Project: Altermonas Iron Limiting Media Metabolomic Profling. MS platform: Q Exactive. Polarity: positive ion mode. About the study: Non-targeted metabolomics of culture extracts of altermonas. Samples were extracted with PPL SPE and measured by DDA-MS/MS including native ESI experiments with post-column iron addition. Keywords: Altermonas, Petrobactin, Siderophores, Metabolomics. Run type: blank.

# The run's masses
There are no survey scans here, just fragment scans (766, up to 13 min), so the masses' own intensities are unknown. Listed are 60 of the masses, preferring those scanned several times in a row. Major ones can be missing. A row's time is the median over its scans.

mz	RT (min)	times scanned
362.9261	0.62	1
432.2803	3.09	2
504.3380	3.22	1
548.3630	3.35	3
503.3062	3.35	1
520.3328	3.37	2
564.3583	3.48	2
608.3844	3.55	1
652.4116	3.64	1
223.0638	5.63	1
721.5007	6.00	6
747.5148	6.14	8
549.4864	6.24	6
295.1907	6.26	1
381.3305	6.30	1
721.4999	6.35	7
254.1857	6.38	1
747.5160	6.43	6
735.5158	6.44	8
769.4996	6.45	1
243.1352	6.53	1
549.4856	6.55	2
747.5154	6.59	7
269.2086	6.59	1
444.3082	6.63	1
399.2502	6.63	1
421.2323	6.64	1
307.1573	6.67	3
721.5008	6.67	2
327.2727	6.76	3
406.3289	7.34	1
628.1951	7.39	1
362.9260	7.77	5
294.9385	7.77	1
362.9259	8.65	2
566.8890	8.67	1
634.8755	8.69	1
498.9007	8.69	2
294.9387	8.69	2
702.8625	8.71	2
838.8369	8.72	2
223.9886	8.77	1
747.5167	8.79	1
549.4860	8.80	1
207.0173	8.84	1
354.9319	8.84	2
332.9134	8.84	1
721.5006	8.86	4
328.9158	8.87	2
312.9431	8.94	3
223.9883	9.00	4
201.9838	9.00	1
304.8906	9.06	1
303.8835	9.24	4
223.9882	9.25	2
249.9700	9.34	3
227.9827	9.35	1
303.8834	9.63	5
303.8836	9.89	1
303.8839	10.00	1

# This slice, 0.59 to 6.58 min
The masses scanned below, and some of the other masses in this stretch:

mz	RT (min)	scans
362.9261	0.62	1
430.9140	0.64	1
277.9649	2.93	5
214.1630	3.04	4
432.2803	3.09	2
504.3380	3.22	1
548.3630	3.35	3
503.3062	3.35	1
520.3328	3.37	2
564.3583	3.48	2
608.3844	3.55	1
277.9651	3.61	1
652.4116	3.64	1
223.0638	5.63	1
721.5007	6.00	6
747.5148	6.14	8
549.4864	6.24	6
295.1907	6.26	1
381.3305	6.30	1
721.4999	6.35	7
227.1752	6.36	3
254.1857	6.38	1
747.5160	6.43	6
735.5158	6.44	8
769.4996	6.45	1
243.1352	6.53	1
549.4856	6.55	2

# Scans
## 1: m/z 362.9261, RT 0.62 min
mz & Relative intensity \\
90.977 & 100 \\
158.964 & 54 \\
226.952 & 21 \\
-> Likely salt cluster ion. (p = 0.80)

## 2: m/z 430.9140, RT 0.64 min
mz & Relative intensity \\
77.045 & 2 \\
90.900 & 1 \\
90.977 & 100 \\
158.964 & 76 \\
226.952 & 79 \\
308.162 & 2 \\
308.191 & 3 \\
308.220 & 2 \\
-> Likely salt cluster ion. (p = 0.84)

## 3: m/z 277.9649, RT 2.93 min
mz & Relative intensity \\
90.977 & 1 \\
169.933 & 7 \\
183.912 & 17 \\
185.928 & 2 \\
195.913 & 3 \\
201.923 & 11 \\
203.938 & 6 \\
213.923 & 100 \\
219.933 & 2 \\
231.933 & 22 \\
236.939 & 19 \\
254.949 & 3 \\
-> Likely inorganic or metal-containing ion. (p = 0.80)

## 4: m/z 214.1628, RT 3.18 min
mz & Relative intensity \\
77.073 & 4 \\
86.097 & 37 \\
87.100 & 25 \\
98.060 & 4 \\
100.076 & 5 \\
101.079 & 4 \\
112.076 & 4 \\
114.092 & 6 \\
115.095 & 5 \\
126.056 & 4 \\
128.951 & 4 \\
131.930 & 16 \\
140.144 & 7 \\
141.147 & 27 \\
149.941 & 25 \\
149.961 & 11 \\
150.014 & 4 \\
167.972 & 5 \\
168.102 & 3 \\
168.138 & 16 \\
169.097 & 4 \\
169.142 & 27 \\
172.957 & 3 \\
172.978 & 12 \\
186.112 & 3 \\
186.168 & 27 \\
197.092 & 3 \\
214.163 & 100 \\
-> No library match. No formula scored well. Mass differences fit CO to 186.168, CH3NO to 169.142. Small ions: 140.144 C9H18N+, 86.097 C5H12N+. Commonly read as 86.097 (leucine or isoleucine immonium), though other structures fit.

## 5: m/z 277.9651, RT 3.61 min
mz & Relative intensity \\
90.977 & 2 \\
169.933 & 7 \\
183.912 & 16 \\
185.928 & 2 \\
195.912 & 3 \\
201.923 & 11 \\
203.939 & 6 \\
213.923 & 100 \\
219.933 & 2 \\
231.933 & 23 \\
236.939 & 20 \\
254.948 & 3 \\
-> Likely inorganic or metal-containing ion. (p = 0.80)

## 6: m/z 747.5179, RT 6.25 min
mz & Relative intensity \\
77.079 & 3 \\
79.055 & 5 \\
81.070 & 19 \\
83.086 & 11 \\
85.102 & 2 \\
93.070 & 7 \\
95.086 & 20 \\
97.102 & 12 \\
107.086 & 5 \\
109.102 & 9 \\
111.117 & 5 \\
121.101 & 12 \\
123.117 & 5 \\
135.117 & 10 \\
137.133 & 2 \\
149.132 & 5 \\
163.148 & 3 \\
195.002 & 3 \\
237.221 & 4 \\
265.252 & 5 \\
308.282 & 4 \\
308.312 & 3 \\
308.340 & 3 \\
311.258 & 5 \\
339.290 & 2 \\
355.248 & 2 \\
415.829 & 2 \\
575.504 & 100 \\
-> Likely formula C40H75O10P ([M+H]+, ion C40H76O10P+). (p = 0.92).
Peak assignments:
575.504 C37H67O4+
311.258 C19H35O3+
265.252 C18H33O+
237.221 C16H29O+
149.132 C11H17+
135.117 C10H15+
123.117 C9H15+
121.101 C9H13+
111.117 C8H15+
109.102 C8H13+
107.086 C8H11+
97.102 C7H13+
95.086 C7H11+
93.070 C7H9+
83.086 C6H11+
81.070 C6H9+
79.055 C6H7+

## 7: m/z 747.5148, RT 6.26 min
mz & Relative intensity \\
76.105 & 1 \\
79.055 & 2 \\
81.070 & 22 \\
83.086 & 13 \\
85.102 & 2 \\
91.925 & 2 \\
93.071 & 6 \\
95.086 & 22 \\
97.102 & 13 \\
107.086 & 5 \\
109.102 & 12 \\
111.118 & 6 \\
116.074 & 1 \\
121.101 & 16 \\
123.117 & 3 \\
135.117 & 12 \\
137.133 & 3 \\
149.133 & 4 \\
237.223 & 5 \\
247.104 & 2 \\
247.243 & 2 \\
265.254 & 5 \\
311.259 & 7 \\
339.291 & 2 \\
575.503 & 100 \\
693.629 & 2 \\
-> Ion formula probably C40H76O10P+.
Peak assignments:
575.503 C37H67O4+
311.259 C19H35O3+
237.223 C16H29O+
135.117 C10H15+
121.101 C9H13+
111.118 C8H15+
109.102 C8H13+
107.086 C8H11+
97.102 C7H13+
95.086 C7H11+
93.071 C7H9+
83.086 C6H11+
81.070 C6H9+

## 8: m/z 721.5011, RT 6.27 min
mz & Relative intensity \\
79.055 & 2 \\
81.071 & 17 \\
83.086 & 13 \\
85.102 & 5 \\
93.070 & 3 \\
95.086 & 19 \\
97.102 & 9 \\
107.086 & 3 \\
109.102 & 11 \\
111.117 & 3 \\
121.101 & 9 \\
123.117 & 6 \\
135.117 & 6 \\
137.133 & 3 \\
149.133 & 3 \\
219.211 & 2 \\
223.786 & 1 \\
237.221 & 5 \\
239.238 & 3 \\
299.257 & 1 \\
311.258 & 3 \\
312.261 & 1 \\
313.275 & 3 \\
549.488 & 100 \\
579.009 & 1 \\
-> Likely formula C38H73O10P ([M+H]+, ion C38H74O10P+). (p = 0.96). Likely class: Glycerophospholipids.
Peak assignments:
549.488 C35H65O4+
237.221 C16H29O+
135.117 C10H15+
123.117 C9H15+
121.101 C9H13+
109.102 C8H13+
97.102 C7H13+
95.086 C7H11+
85.102 C6H13+
83.086 C6H11+
81.071 C6H9+

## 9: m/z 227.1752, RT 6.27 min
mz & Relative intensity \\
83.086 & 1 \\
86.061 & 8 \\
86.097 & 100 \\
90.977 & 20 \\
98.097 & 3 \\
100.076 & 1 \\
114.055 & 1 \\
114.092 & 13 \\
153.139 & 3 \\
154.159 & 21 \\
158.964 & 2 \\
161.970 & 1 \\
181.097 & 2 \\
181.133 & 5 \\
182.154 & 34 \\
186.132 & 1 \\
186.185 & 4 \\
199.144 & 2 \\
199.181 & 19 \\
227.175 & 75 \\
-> Ion formula C12H23N2O2+; adduct and structure open. (p = 1.00). Likely class: Carboxylic acids and derivatives.
Peak assignments:
227.175 C12H23N2O2+ (precursor)
199.181 C11H23N2O+ loss of CO
182.154 C11H20NO+ loss of CH3NO
181.133 C10H17N2O+ loss of C2H6O
154.159 C10H20N+ loss of C2H3NO2
114.092 C6H12NO+
86.097 C5H12N+
86.061 C4H8NO+

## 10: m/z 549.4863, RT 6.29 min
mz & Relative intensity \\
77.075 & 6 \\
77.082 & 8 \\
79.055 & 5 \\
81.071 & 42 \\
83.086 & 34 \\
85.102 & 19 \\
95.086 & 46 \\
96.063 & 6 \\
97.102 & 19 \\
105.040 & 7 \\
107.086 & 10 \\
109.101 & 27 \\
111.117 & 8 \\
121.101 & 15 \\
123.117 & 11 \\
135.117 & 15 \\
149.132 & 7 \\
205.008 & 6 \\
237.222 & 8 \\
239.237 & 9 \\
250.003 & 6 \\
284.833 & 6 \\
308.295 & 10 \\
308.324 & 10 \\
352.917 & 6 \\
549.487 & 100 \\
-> Likely formula C35H66O5 ([M+H-H2O]+, ion C35H65O4+). (p = 0.90). Likely class: Glycerolipids.
Peak assignments:
549.487 C35H65O4+ (precursor)
239.237 C16H31O+
237.222 C16H29O+
149.132 C11H17+
135.117 C10H15+
123.117 C9H15+
121.101 C9H13+
111.117 C8H15+
109.101 C8H13+
107.086 C8H11+
97.102 C7H13+
95.086 C7H11+
85.102 C6H13+
83.086 C6H11+
81.071 C6H9+
79.055 C6H7+

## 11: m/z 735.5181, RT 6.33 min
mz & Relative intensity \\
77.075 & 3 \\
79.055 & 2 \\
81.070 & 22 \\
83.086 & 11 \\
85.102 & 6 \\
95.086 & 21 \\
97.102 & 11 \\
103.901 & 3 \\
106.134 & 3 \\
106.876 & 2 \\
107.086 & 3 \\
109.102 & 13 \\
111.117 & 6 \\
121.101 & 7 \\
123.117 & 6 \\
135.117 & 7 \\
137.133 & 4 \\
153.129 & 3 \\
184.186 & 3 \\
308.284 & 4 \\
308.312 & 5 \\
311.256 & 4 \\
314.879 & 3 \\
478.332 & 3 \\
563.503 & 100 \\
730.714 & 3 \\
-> Ion formula probably C39H76O10P+. (p = 0.69). Likely class: Glycerophospholipids.
Peak assignments:
563.503 C36H67O4+
137.133 C10H17+
135.117 C10H15+
123.117 C9H15+
121.101 C9H13+
111.117 C8H15+
109.102 C8H13+
97.102 C7H13+
95.086 C7H11+
85.102 C6H13+
83.086 C6H11+
81.070 C6H9+

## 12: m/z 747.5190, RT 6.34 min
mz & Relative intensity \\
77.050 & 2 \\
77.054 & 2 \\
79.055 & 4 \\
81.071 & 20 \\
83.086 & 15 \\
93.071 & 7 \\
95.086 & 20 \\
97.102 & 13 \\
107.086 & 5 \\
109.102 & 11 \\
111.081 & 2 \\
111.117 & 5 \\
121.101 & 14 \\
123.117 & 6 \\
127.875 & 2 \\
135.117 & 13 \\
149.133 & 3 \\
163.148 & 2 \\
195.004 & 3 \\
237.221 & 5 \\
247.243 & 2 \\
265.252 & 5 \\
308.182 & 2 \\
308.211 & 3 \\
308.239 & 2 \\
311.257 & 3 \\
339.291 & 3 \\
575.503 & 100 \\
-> Ion formula probably C40H76O10P+.
Peak assignments:
575.503 C37H67O4+
265.252 C18H33O+
237.221 C16H29O+
135.117 C10H15+
123.117 C9H15+
121.101 C9H13+
111.117 C8H15+
109.102 C8H13+
107.086 C8H11+
97.102 C7H13+
95.086 C7H11+
93.071 C7H9+
83.086 C6H11+
81.071 C6H9+
79.055 C6H7+

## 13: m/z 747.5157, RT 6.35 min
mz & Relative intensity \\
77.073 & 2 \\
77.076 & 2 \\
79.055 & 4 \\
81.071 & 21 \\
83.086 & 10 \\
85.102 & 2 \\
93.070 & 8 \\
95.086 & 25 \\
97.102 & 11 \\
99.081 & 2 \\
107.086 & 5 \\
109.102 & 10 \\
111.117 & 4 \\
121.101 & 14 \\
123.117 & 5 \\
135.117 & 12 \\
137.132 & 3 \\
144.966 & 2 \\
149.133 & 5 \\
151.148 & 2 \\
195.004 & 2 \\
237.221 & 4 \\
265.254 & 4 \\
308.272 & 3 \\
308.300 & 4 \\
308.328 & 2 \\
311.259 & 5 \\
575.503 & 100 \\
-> Ion formula probably C40H76O10P+.
Peak assignments:
575.503 C37H67O4+
311.259 C19H35O3+
265.254 C18H33O+
149.133 C11H17+
135.117 C10H15+
123.117 C9H15+
121.101 C9H13+
111.117 C8H15+
109.102 C8H13+
107.086 C8H11+
97.102 C7H13+
95.086 C7H11+
93.070 C7H9+
83.086 C6H11+
81.071 C6H9+
79.055 C6H7+

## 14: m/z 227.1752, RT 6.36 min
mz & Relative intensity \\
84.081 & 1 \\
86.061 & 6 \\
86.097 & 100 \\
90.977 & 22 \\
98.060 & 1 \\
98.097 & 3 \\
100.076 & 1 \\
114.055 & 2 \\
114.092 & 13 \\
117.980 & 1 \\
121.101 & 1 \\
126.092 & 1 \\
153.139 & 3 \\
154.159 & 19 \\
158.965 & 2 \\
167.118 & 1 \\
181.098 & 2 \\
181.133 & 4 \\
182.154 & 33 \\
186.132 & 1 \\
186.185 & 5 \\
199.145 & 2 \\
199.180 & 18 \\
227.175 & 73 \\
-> Ion formula C12H23N2O2+; adduct and structure open. (p = 1.00). Likely class: Carboxylic acids and derivatives.
Peak assignments:
227.175 C12H23N2O2+ (precursor)
199.180 C11H23N2O+ loss of CO
182.154 C11H20NO+ loss of CH3NO
181.133 C10H17N2O+ loss of C2H6O
154.159 C10H20N+ loss of C2H3NO2
114.092 C6H12NO+
86.097 C5H12N+
86.061 C4H8NO+

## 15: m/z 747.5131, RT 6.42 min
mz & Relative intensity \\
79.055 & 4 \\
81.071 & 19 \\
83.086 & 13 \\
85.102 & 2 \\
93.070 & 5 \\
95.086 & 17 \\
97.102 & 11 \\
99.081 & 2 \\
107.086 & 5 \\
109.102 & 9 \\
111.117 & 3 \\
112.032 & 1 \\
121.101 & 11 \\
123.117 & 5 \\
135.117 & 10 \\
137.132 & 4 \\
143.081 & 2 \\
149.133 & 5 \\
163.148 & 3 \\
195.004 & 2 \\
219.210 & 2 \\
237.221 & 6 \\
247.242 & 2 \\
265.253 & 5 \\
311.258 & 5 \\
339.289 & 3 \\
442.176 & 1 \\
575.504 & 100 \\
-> Ion formula probably C40H76O10P+.
Peak assignments:
575.504 C37H67O4+
311.258 C19H35O3+
265.253 C18H33O+
237.221 C16H29O+
149.133 C11H17+
135.117 C10H15+
123.117 C9H15+
121.101 C9H13+
109.102 C8H13+
107.086 C8H11+
97.102 C7H13+
95.086 C7H11+
93.070 C7H9+
83.086 C6H11+
81.071 C6H9+

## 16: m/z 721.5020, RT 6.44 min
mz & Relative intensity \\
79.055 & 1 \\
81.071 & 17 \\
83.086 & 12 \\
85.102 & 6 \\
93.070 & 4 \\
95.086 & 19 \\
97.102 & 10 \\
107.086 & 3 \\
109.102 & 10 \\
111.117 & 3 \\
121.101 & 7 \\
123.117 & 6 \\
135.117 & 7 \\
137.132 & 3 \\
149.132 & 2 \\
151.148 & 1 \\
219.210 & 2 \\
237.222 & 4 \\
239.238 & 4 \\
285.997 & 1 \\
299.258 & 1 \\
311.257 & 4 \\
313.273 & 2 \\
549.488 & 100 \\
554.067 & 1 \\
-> Likely formula C38H73O10P ([M+H]+, ion C38H74O10P+). (p = 0.96). Likely class: Glycerophospholipids.
Peak assignments:
549.488 C35H65O4+
311.257 C19H35O3+
135.117 C10H15+
123.117 C9H15+
121.101 C9H13+
109.102 C8H13+
97.102 C7H13+
95.086 C7H11+
93.070 C7H9+
85.102 C6H13+
83.086 C6H11+
81.071 C6H9+

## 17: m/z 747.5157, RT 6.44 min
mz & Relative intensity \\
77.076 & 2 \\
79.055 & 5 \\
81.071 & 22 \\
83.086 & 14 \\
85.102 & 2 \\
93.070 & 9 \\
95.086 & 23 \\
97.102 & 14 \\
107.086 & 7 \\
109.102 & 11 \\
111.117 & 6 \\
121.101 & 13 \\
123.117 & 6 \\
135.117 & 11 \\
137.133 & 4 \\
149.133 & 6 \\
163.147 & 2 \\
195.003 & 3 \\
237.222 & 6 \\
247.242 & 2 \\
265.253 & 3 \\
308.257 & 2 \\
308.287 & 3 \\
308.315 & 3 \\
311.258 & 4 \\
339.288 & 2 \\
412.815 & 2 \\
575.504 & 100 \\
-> Ion formula probably C40H76O10P+.
Peak assignments:
575.504 C37H67O4+
237.222 C16H29O+
149.133 C11H17+
135.117 C10H15+
123.117 C9H15+
121.101 C9H13+
111.117 C8H15+
109.102 C8H13+
107.086 C8H11+
97.102 C7H13+
95.086 C7H11+
93.070 C7H9+
83.086 C6H11+
81.071 C6H9+
79.055 C6H7+

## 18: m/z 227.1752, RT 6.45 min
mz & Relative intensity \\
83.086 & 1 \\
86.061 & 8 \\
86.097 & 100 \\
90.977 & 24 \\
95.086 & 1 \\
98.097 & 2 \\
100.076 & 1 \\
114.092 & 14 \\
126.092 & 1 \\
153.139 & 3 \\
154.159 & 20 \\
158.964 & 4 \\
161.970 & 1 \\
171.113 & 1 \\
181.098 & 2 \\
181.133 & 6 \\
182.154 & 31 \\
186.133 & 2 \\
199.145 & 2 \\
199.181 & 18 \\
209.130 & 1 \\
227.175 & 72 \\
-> Ion formula C12H23N2O2+; adduct and structure open. (p = 1.00). Likely class: Carboxylic acids and derivatives.
Peak assignments:
227.175 C12H23N2O2+ (precursor)
199.181 C11H23N2O+ loss of CO
182.154 C11H20NO+ loss of CH3NO
181.133 C10H17N2O+ loss of C2H6O
154.159 C10H20N+ loss of C2H3NO2
114.092 C6H12NO+
86.097 C5H12N+
86.061 C4H8NO+

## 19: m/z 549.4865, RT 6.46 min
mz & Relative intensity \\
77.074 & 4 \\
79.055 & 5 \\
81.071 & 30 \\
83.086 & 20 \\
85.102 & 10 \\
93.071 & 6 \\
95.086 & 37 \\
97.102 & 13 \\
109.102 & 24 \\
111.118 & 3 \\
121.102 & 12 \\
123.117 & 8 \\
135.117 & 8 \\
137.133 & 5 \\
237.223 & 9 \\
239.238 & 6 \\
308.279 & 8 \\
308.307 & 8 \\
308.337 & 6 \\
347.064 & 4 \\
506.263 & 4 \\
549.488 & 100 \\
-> Ion formula C35H65O4+; adduct and structure open. (p = 1.00). Likely class: Glycerolipids.
Peak assignments:
549.488 C35H65O4+ (precursor)
239.238 C16H31O+
137.133 C10H17+
135.117 C10H15+
123.117 C9H15+
121.102 C9H13+
111.118 C8H15+
109.102 C8H13+
97.102 C7H13+
95.086 C7H11+
93.071 C7H9+
85.102 C6H13+
83.086 C6H11+
81.071 C6H9+
79.055 C6H7+

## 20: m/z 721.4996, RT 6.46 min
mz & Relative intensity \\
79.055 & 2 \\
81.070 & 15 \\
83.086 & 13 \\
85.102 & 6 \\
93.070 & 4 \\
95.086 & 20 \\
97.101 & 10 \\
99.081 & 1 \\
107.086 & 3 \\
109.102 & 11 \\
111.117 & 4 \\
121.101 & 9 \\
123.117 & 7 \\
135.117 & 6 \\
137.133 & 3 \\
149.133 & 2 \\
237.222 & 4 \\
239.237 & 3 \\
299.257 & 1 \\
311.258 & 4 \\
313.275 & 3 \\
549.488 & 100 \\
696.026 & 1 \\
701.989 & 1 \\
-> Likely formula C38H73O10P ([M+H]+, ion C38H74O10P+). (p = 0.96).
Peak assignments:
549.488 C35H65O4+
311.258 C19H35O3+
237.222 C16H29O+
135.117 C10H15+
123.117 C9H15+
121.101 C9H13+
111.117 C8H15+
109.102 C8H13+
97.101 C7H13+
95.086 C7H11+
85.102 C6H13+
83.086 C6H11+
81.070 C6H9+

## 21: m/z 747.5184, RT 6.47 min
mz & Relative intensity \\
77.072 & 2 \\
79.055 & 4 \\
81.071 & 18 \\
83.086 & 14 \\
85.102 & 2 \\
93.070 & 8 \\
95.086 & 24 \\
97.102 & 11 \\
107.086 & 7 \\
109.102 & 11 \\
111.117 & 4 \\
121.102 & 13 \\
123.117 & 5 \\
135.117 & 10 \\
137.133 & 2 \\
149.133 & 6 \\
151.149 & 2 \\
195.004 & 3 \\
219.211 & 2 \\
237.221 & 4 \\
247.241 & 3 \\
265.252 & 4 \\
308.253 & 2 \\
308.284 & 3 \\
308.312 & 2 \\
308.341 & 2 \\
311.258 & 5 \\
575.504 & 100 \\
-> Ion formula probably C40H76O10P+.
Peak assignments:
575.504 C37H67O4+
311.258 C19H35O3+
237.221 C16H29O+
149.133 C11H17+
135.117 C10H15+
123.117 C9H15+
121.102 C9H13+
111.117 C8H15+
109.102 C8H13+
107.086 C8H11+
97.102 C7H13+
95.086 C7H11+
93.070 C7H9+
83.086 C6H11+
81.071 C6H9+

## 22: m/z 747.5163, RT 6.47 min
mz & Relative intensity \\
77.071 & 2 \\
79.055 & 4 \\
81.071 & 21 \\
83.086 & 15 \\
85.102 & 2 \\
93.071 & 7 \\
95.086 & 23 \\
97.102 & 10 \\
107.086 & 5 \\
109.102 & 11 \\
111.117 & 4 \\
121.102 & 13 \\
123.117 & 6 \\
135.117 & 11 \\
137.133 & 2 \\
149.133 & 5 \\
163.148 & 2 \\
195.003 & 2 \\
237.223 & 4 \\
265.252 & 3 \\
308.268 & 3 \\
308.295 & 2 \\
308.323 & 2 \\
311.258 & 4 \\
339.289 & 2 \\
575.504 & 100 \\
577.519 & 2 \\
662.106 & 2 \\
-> Ion formula probably C40H76O10P+.
Peak assignments:
575.504 C37H67O4+
237.223 C16H29O+
149.133 C11H17+
135.117 C10H15+
123.117 C9H15+
121.102 C9H13+
111.117 C8H15+
109.102 C8H13+
107.086 C8H11+
97.102 C7H13+
95.086 C7H11+
93.071 C7H9+
83.086 C6H11+
81.071 C6H9+

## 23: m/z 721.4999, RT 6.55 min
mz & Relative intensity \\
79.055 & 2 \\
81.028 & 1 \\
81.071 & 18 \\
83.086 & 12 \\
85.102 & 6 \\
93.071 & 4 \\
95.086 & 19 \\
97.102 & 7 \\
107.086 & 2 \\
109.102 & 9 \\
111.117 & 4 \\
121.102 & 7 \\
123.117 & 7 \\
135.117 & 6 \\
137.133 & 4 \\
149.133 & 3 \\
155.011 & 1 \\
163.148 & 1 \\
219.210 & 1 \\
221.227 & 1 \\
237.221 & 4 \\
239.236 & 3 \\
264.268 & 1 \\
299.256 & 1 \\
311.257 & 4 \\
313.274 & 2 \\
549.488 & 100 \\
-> Likely formula C38H73O10P ([M+H]+, ion C38H74O10P+). (p = 0.96). Likely class: Glycerophospholipids.
Peak assignments:
549.488 C35H65O4+
237.221 C16H29O+
137.133 C10H17+
135.117 C10H15+
123.117 C9H15+
121.102 C9H13+
111.117 C8H15+
109.102 C8H13+
97.102 C7H13+
95.086 C7H11+
93.071 C7H9+
85.102 C6H13+
83.086 C6H11+
81.071 C6H9+

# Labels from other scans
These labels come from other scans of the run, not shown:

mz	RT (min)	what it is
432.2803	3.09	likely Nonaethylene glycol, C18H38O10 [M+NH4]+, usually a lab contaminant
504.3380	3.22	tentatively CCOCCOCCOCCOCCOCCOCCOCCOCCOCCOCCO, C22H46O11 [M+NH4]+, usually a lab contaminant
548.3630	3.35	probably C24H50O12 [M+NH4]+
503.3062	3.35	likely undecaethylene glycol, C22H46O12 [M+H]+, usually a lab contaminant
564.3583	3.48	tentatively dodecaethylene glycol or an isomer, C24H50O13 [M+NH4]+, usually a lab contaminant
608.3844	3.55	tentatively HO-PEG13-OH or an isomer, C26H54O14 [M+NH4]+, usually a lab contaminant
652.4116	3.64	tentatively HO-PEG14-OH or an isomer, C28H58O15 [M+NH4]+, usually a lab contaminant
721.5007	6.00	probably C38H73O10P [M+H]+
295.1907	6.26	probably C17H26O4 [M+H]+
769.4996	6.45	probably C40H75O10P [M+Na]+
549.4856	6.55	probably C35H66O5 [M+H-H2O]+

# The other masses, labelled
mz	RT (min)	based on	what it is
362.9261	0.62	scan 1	probably a salt cluster ion
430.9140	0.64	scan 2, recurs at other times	probably a salt cluster ion (perhaps background, or a peak's tail)
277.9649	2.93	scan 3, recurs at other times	probably an inorganic or metal-containing ion (perhaps background, or a peak's tail)
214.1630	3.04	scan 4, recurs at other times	unlabelled (perhaps background, or a peak's tail)
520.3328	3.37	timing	probably [M+NH4]+ of the molecule that gives 503.3062 (likely undecaethylene glycol), usually a lab contaminant
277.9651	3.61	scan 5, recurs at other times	probably an inorganic or metal-containing ion (perhaps background, or a peak's tail)
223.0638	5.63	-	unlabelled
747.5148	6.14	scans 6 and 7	probably C40H75O10P [M+H]+
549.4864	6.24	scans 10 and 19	probably C35H66O5 [M+H-H2O]+
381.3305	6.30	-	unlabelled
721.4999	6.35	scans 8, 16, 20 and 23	probably C38H73O10P [M+H]+
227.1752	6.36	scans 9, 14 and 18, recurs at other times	C12H23N2O2+ (perhaps background, or a peak's tail)
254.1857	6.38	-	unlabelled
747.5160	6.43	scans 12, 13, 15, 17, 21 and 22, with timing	probably [M+H]+ of the molecule that gives 769.4996 (C40H75O10P)
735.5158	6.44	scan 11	tentatively C39H76O10P+
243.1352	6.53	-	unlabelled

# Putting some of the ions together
- At 3.35 min, 2 masses probably come from one molecule, likely undecaethylene glycol (C22H46O12), usually a lab contaminant: 503.3062 [M+H]+ and 520.3328 [M+NH4]+.
- At 6.45 min, 2 masses probably come from one molecule, C40H75O10P: 769.4996 [M+Na]+ and 747.5160 [M+H]+.